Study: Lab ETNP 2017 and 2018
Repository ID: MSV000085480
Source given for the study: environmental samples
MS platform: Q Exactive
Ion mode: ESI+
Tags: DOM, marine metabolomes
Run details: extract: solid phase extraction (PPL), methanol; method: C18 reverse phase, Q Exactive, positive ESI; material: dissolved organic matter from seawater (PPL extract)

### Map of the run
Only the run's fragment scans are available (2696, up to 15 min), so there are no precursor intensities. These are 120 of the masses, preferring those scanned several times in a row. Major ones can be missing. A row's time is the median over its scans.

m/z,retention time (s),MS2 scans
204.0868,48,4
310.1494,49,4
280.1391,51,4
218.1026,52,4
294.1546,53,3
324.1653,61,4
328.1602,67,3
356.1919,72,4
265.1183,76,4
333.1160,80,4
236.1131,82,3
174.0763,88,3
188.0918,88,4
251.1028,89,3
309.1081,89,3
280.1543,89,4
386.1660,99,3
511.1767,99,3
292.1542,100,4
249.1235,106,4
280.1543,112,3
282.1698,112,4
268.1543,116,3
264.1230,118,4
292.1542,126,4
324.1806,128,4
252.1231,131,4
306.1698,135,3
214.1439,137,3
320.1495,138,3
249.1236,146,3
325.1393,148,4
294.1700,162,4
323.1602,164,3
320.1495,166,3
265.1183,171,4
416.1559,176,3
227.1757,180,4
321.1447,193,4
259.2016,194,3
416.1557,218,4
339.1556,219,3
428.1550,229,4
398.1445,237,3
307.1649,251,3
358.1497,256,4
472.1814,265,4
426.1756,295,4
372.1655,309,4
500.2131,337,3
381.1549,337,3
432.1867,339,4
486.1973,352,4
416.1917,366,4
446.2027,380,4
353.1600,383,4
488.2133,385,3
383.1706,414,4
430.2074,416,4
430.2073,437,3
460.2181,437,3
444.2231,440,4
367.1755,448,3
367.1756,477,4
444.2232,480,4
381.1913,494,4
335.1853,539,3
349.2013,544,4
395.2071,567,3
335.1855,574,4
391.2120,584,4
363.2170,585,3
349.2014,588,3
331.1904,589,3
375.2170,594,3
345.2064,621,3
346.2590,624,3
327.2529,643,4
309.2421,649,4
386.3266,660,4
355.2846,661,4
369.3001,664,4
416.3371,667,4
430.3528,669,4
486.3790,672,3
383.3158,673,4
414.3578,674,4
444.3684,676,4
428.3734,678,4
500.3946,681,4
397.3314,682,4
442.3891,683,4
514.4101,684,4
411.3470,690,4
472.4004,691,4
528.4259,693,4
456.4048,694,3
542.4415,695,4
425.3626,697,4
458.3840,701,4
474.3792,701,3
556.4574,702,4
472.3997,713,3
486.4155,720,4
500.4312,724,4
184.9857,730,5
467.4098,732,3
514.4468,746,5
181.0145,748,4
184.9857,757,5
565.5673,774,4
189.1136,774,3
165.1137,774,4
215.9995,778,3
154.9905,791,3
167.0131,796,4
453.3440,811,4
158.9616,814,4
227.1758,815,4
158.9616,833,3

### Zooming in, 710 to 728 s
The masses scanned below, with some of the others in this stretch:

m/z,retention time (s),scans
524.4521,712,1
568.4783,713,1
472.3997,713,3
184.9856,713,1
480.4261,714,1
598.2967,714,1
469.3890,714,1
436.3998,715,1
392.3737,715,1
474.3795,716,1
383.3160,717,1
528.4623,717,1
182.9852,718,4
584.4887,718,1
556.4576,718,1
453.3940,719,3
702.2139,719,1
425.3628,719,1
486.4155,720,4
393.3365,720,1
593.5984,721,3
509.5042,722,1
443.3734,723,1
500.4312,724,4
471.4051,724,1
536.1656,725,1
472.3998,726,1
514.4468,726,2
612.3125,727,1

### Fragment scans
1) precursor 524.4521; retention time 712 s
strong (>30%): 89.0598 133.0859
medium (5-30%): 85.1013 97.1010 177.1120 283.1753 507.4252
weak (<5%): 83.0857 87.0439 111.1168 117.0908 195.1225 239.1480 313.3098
[M+NH4]+ of C28H58O7; a weak lead is CCCCCCCCCCCCCCCCOCCOCCOCCOCCOCCOCCO or something close to it. Estimated probability 0.57. Class: Organooxygen compounds.
Peak formulas, by exact mass:
507.4252 = C28H59O7+
283.1753 = C12H27O7+
97.1010 = C7H13+
85.1013 = C6H13+

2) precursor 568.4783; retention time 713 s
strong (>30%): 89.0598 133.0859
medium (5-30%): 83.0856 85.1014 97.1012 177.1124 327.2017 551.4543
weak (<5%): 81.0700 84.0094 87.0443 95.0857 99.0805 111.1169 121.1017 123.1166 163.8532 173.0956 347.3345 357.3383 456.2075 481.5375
[M+NH4]+ of C30H62O8; a weak lead is CCCCCCCCCCCCCCCCOCCOCCOCCOCCOCCOCCOCCO or something close to it. Estimated probability 0.69.
Peak formulas, by exact mass:
327.2017 = C14H31O8+
111.1169 = C8H15+
97.1012 = C7H13+
85.1014 = C6H13+
83.0856 = C6H11+
81.0700 = C6H9+

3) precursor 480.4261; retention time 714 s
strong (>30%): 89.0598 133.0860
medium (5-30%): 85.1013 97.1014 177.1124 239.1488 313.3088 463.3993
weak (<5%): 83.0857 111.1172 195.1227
[M+NH4]+ of C26H54O6; a weak lead is 2-[2-[2-[2-(2-hexadecoxyethoxy)ethoxy]ethoxy]ethoxy]ethanol, CCCCCCCCCCCCCCCCOCCOCCOCCOCCOCCO or something close to it. Estimated probability 0.69. Class: Organooxygen compounds.
Peak formulas, by exact mass:
463.3993 = C26H55O6+
239.1488 = C10H23O6+
97.1014 = C7H13+
85.1013 = C6H13+
83.0857 = C6H11+

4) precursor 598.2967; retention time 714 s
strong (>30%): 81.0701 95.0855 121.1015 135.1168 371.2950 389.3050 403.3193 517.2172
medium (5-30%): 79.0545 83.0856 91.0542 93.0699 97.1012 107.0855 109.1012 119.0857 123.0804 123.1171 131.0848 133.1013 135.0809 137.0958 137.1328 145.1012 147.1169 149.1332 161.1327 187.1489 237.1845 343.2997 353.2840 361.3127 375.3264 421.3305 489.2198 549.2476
By mass alone: 161.1327 C12H17+, 147.1169 C11H15+, 145.1012 C11H13+, 137.1328 C10H17+, 135.1168 C10H15+, 135.0809 C9H11O+, 133.1013 C10H13+, 123.1171 C9H15+, 123.0804 C8H11O+, 121.1015 C9H13+, 119.0857 C9H11+, 109.1012 C8H13+, 107.0855 C8H11+, 97.1012 C7H13+, 95.0855 C7H11+, 93.0699 C7H9+, 91.0542 C7H7+, 83.0856 C6H11+, 81.0701 C6H9+, 79.0545 C6H7+. Candidate ion formulas, none certain: C28H44N3O11+, score 0.25. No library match.

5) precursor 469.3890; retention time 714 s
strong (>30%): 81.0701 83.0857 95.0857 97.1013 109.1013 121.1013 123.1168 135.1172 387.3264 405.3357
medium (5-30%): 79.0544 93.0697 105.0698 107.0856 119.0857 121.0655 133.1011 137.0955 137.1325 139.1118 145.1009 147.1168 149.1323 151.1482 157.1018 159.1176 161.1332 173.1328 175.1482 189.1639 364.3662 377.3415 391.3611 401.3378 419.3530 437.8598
Tentative composition C28H53O5+. This ion alone may not settle the call. Estimated probability 0.85.
Peak formulas, by exact mass:
419.3530 = C27H47O3+
405.3357 = C26H45O3+
387.3264 = C26H43O2+
377.3415 = C25H45O2+
189.1639 = C14H21+
175.1482 = C13H19+
173.1328 = C13H17+
161.1332 = C12H17+
159.1176 = C12H15+
157.1018 = C12H13+
151.1482 = C11H19+
149.1323 = C11H17+
147.1168 = C11H15+
145.1009 = C11H13+
139.1118 = C9H15O+
137.1325 = C10H17+
137.0955 = C9H13O+
135.1172 = C10H15+
133.1011 = C10H13+
123.1168 = C9H15+
121.1013 = C9H13+
121.0655 = C8H9O+
119.0857 = C9H11+
109.1013 = C8H13+
107.0856 = C8H11+
105.0698 = C8H9+
97.1013 = C7H13+
95.0857 = C7H11+
93.0697 = C7H9+
83.0857 = C6H11+
81.0701 = C6H9+
79.0544 = C6H7+

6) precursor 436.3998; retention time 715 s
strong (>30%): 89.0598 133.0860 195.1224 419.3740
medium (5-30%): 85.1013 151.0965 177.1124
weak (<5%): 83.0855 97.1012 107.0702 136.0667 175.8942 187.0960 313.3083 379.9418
[M+NH4]+ of C24H50O5; probably 2-[2-[2-(2-hexadecoxyethoxy)ethoxy]ethoxy]ethanol, CCCCCCCCCCCCCCCCOCCOCCOCCOCCO or a near isomer. Estimated probability 0.73. Class: Organooxygen compounds.
Peak formulas, by exact mass:
419.3740 = C24H51O5+
195.1224 = C8H19O5+
151.0965 = C6H15O4+
107.0702 = C4H11O3+
85.1013 = C6H13+

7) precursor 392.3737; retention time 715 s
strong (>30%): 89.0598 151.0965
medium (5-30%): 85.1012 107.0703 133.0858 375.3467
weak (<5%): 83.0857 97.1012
[M+NH4]+ of C22H46O4; probably 2-[2-(2-hexadecoxyethoxy)ethoxy]ethanol, CCCCCCCCCCCCCCCCOCCOCCOCCO or a near isomer. Estimated probability 0.71. Class: Organooxygen compounds.
Peak formulas, by exact mass:
375.3467 = C22H47O4+
151.0965 = C6H15O4+
107.0703 = C4H11O3+
85.1012 = C6H13+

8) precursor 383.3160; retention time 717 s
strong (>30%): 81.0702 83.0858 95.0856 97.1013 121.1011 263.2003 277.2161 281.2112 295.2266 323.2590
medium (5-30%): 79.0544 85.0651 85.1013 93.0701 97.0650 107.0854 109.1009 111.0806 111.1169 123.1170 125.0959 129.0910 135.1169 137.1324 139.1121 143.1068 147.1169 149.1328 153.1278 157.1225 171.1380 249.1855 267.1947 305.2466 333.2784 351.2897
The ion is best explained as C23H43O4+.
Peak formulas, by exact mass:
351.2897 = C22H39O3+
333.2784 = C22H37O2+
323.2590 = C20H35O3+
305.2466 = C20H33O2+
295.2266 = C18H31O3+
281.2112 = C17H29O3+
267.1947 = C16H27O3+
171.1380 = C10H19O2+
157.1225 = C9H17O2+
153.1278 = C10H17O+
149.1328 = C11H17+
147.1169 = C11H15+
143.1068 = C8H15O2+
139.1121 = C9H15O+
137.1324 = C10H17+
135.1169 = C10H15+
129.0910 = C7H13O2+
125.0959 = C8H13O+
123.1170 = C9H15+
121.1011 = C9H13+
111.1169 = C8H15+
111.0806 = C7H11O+
109.1009 = C8H13+
107.0854 = C8H11+
97.1013 = C7H13+
97.0650 = C6H9O+
95.0856 = C7H11+
93.0701 = C7H9+
85.1013 = C6H13+
85.0651 = C5H9O+
83.0858 = C6H11+
81.0702 = C6H9+
79.0544 = C6H7+

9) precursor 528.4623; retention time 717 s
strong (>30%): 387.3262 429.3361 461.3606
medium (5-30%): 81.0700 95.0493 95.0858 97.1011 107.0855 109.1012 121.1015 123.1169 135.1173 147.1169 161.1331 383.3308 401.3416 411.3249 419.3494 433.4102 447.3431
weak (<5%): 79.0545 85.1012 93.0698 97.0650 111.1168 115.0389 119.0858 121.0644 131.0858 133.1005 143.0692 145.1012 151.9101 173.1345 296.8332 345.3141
By mass alone: 161.1331 C12H17+, 147.1169 C11H15+, 135.1173 C10H15+, 123.1169 C9H15+, 121.1015 C9H13+, 109.1012 C8H13+, 107.0855 C8H11+, 97.1011 C7H13+, 95.0858 C7H11+, 95.0493 C6H7O+, 81.0700 C6H9+. No confident formula. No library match.

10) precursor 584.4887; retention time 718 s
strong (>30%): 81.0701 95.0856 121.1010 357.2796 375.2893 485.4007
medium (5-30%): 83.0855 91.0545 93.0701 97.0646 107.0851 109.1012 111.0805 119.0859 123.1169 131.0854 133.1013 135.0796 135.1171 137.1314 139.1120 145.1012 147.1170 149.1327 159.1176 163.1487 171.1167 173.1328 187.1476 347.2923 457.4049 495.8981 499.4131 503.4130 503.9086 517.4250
Tentative composition C34H66NO6+. A better scan would help confirm this. Estimated probability 0.82.
Peak formulas, by exact mass:
517.4250 = C33H57O4+
499.4131 = C33H55O3+
485.4007 = C32H53O3+
457.4049 = C31H53O2+
187.1476 = C14H19+
173.1328 = C13H17+
171.1167 = C13H15+
163.1487 = C12H19+
159.1176 = C12H15+
149.1327 = C11H17+
147.1170 = C11H15+
145.1012 = C11H13+
139.1120 = C9H15O+
135.1171 = C10H15+
135.0796 = C9H11O+
133.1013 = C10H13+
131.0854 = C10H11+
123.1169 = C9H15+
121.1010 = C9H13+
119.0859 = C9H11+
111.0805 = C7H11O+
109.1012 = C8H13+
107.0851 = C8H11+
97.0646 = C6H9O+
95.0856 = C7H11+
93.0701 = C7H9+
91.0545 = C7H7+
83.0855 = C6H11+
81.0701 = C6H9+

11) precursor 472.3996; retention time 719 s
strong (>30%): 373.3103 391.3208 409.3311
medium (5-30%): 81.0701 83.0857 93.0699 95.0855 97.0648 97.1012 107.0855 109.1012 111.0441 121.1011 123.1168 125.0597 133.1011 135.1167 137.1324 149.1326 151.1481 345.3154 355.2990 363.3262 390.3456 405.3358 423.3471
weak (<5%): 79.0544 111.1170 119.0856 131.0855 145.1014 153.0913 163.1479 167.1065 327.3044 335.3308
The ion is C27H54NO5+. Estimated probability 1.00.
Peak formulas, by exact mass:
423.3471 = C26H47O4+
409.3311 = C25H45O4+
405.3358 = C26H45O3+
391.3208 = C25H43O3+
373.3103 = C25H41O2+
363.3262 = C24H43O2+
355.2990 = C25H39O+
345.3154 = C24H41O+
167.1065 = C10H15O2+
153.0913 = C9H13O2+
151.1481 = C11H19+
149.1326 = C11H17+
145.1014 = C11H13+
137.1324 = C10H17+
135.1167 = C10H15+
133.1011 = C10H13+
131.0855 = C10H11+
125.0597 = C7H9O2+
123.1168 = C9H15+
121.1011 = C9H13+
119.0856 = C9H11+
111.1170 = C8H15+
111.0441 = C6H7O2+
109.1012 = C8H13+
107.0855 = C8H11+
97.1012 = C7H13+
97.0648 = C6H9O+
95.0855 = C7H11+
93.0699 = C7H9+
83.0857 = C6H11+
81.0701 = C6H9+
79.0544 = C6H7+

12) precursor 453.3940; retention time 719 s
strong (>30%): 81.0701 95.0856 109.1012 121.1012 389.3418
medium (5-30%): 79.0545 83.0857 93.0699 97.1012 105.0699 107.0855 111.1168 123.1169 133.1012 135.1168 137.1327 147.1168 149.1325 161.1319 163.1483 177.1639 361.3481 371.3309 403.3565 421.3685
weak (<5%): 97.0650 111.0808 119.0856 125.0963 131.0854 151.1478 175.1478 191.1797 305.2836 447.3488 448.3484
Ion C28H53O4+, likely [M+H]+ of C28H52O4; structure open. Estimated probability 0.99.
Structure candidates for C28H52O4 [M+H]+, most likely first:
dimethyl hexacos-13-enedioate, COC(=O)CCCCCCCCCCCC=CCCCCCCCCCCCC(=O)OC (0.45)
none of these (0.55)
Peak formulas, by exact mass:
421.3685 = C27H49O3+
403.3565 = C27H47O2+
389.3418 = C26H45O2+
371.3309 = C26H43O+
177.1639 = C13H21+
163.1483 = C12H19+
161.1319 = C12H17+
149.1325 = C11H17+
147.1168 = C11H15+
137.1327 = C10H17+
135.1168 = C10H15+
133.1012 = C10H13+
123.1169 = C9H15+
121.1012 = C9H13+
111.1168 = C8H15+
109.1012 = C8H13+
107.0855 = C8H11+
105.0699 = C8H9+
97.1012 = C7H13+
95.0856 = C7H11+
93.0699 = C7H9+
83.0857 = C6H11+
81.0701 = C6H9+
79.0545 = C6H7+

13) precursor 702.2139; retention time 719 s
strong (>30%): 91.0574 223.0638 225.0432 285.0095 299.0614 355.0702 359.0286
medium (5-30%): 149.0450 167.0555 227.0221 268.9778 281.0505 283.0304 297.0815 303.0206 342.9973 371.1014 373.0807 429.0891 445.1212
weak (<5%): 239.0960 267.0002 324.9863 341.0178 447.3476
Likely siloxane background ion. Estimated probability 0.95.

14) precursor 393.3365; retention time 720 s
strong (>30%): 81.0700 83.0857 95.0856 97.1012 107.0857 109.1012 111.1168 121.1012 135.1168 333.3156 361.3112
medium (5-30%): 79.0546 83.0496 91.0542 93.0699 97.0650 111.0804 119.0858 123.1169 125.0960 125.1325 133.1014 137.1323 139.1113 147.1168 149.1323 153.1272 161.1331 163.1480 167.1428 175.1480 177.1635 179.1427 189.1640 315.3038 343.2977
The ion is C25H45O3+. Estimated probability 1.00.
Peak formulas, by exact mass:
361.3112 = C24H41O2+
333.3156 = C23H41O+
315.3038 = C23H39+
189.1640 = C14H21+
179.1427 = C12H19O+
177.1635 = C13H21+
175.1480 = C13H19+
167.1428 = C11H19O+
163.1480 = C12H19+
161.1331 = C12H17+
153.1272 = C10H17O+
149.1323 = C11H17+
147.1168 = C11H15+
139.1113 = C9H15O+
137.1323 = C10H17+
135.1168 = C10H15+
133.1014 = C10H13+
125.1325 = C9H17+
125.0960 = C8H13O+
123.1169 = C9H15+
121.1012 = C9H13+
119.0858 = C9H11+
111.1168 = C8H15+
111.0804 = C7H11O+
109.1012 = C8H13+
107.0857 = C8H11+
97.1012 = C7H13+
97.0650 = C6H9O+
95.0856 = C7H11+
93.0699 = C7H9+
91.0542 = C7H7+
83.0857 = C6H11+
83.0496 = C5H7O+
81.0700 = C6H9+
79.0546 = C6H7+

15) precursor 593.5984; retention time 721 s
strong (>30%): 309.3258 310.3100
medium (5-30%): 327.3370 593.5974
[M+H]+ of C38H76N2O2; probably CCCCCCCCCCCCCCCCCC(=O)NCCNC(=O)CCCCCCCCCCCCCCCCC or a near isomer. Estimated probability 0.75.
Peak formulas, by exact mass:
593.5974 = C38H77N2O2+ precursor
327.3370 = C20H43N2O+
310.3100 = C20H40NO+
309.3258 = C20H41N2+

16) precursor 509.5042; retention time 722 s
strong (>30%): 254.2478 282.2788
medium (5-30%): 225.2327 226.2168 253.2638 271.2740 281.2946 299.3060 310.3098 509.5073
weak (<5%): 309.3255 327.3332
Ion C32H65N2O2+, likely [M+H]+ of C32H64N2O2; structure open. Estimated probability 0.94.
Structure candidates for C32H64N2O2 [M+H]+, most likely first:
N-[2-(tetradecanoylamino)ethyl]hexadecanamide, CCCCCCCCCCCCCCCC(=O)NCCNC(=O)CCCCCCCCCCCCC (0.50)
none of these (0.50)
Peak formulas, by exact mass:
509.5073 = C32H65N2O2+ precursor
310.3098 = C20H40NO+
299.3060 = C18H39N2O+
282.2788 = C18H36NO+
281.2946 = C18H37N2+
271.2740 = C16H35N2O+
254.2478 = C16H32NO+
253.2638 = C16H33N2+
226.2168 = C14H28NO+
225.2327 = C14H29N2+

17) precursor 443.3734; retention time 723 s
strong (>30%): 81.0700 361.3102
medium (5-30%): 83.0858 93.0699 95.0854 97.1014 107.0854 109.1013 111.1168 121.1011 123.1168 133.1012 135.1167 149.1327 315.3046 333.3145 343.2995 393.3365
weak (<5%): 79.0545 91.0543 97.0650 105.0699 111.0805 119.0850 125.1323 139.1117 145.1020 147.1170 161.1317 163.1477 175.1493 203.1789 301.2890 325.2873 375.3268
Ion C26H51O5+, likely [M+H]+ of C26H50O5; structure open. Estimated probability 0.99.
Peak formulas, by exact mass:
393.3365 = C25H45O3+
361.3102 = C24H41O2+
343.2995 = C24H39O+
333.3145 = C23H41O+
315.3046 = C23H39+
149.1327 = C11H17+
135.1167 = C10H15+
133.1012 = C10H13+
123.1168 = C9H15+
121.1011 = C9H13+
111.1168 = C8H15+
109.1013 = C8H13+
107.0854 = C8H11+
97.1014 = C7H13+
97.0650 = C6H9O+
95.0854 = C7H11+
93.0699 = C7H9+
83.0858 = C6H11+
81.0700 = C6H9+

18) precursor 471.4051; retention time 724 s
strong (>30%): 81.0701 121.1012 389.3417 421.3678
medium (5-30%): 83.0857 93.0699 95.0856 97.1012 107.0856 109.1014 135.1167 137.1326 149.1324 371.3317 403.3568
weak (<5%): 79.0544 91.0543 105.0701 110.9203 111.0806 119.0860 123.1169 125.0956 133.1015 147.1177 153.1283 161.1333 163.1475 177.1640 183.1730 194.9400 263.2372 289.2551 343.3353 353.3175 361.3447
Tentative composition C28H55O5+. Estimated probability 0.80.
Peak formulas, by exact mass:
421.3678 = C27H49O3+
403.3568 = C27H47O2+
389.3417 = C26H45O2+
371.3317 = C26H43O+
343.3353 = C25H43+
149.1324 = C11H17+
137.1326 = C10H17+
135.1167 = C10H15+
133.1015 = C10H13+
123.1169 = C9H15+
121.1012 = C9H13+
119.0860 = C9H11+
109.1014 = C8H13+
107.0856 = C8H11+
97.1012 = C7H13+
95.0856 = C7H11+
93.0699 = C7H9+
83.0857 = C6H11+
81.0701 = C6H9+
79.0544 = C6H7+

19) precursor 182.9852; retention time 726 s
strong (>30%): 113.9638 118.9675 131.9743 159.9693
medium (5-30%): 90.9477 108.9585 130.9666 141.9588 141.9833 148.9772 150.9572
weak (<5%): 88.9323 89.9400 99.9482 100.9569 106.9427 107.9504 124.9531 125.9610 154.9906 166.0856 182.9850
Reads as iron adduct ion (FeC5H7N2O2+). Estimated probability 0.91.

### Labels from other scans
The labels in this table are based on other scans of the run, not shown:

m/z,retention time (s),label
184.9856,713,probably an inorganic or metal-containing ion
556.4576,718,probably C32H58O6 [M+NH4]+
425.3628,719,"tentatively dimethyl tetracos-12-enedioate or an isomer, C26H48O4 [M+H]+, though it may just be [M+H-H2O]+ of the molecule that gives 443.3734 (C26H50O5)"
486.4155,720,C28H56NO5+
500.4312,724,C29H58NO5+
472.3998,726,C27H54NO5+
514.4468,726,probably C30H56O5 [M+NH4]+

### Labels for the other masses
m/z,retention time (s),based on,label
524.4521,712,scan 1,"tentatively CCCCCCCCCCCCCCCCOCCOCCOCCOCCOCCOCCO or an isomer, C28H58O7 [M+NH4]+, usually a lab contaminant"
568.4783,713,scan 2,"tentatively CCCCCCCCCCCCCCCCOCCOCCOCCOCCOCCOCCOCCO or an isomer, C30H62O8 [M+NH4]+, usually a lab contaminant"
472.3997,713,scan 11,C27H54NO5+
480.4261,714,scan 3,"tentatively 2-[2-[2-[2-(2-hexadecoxyethoxy)ethoxy]ethoxy]ethoxy]ethanol or an isomer, C26H54O6 [M+NH4]+, usually a lab contaminant"
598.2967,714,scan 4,unassigned
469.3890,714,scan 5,tentatively C28H53O5+
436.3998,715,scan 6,"likely 2-[2-[2-(2-hexadecoxyethoxy)ethoxy]ethoxy]ethanol or an isomer, C24H50O5 [M+NH4]+, usually a lab contaminant"
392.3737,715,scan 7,"likely 2-[2-(2-hexadecoxyethoxy)ethoxy]ethanol or an isomer, C22H46O4 [M+NH4]+, usually a lab contaminant"
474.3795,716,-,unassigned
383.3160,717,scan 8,C23H43O4+
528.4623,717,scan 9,unassigned
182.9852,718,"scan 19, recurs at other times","probably an iron adduct ion (perhaps background, or a peak's tail)"
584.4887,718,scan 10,tentatively C34H66NO6+
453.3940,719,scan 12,probably C28H52O4 [M+H]+
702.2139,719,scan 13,probably a siloxane background ion
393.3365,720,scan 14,C25H45O3+
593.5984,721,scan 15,"likely CCCCCCCCCCCCCCCCCC(=O)NCCNC(=O)CCCCCCCCCCCCCCCCC or an isomer, C38H76N2O2 [M+H]+, usually a lab contaminant"
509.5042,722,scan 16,probably C32H64N2O2 [M+H]+
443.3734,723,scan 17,probably C26H50O5 [M+H]+
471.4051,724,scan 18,tentatively C28H55O5+
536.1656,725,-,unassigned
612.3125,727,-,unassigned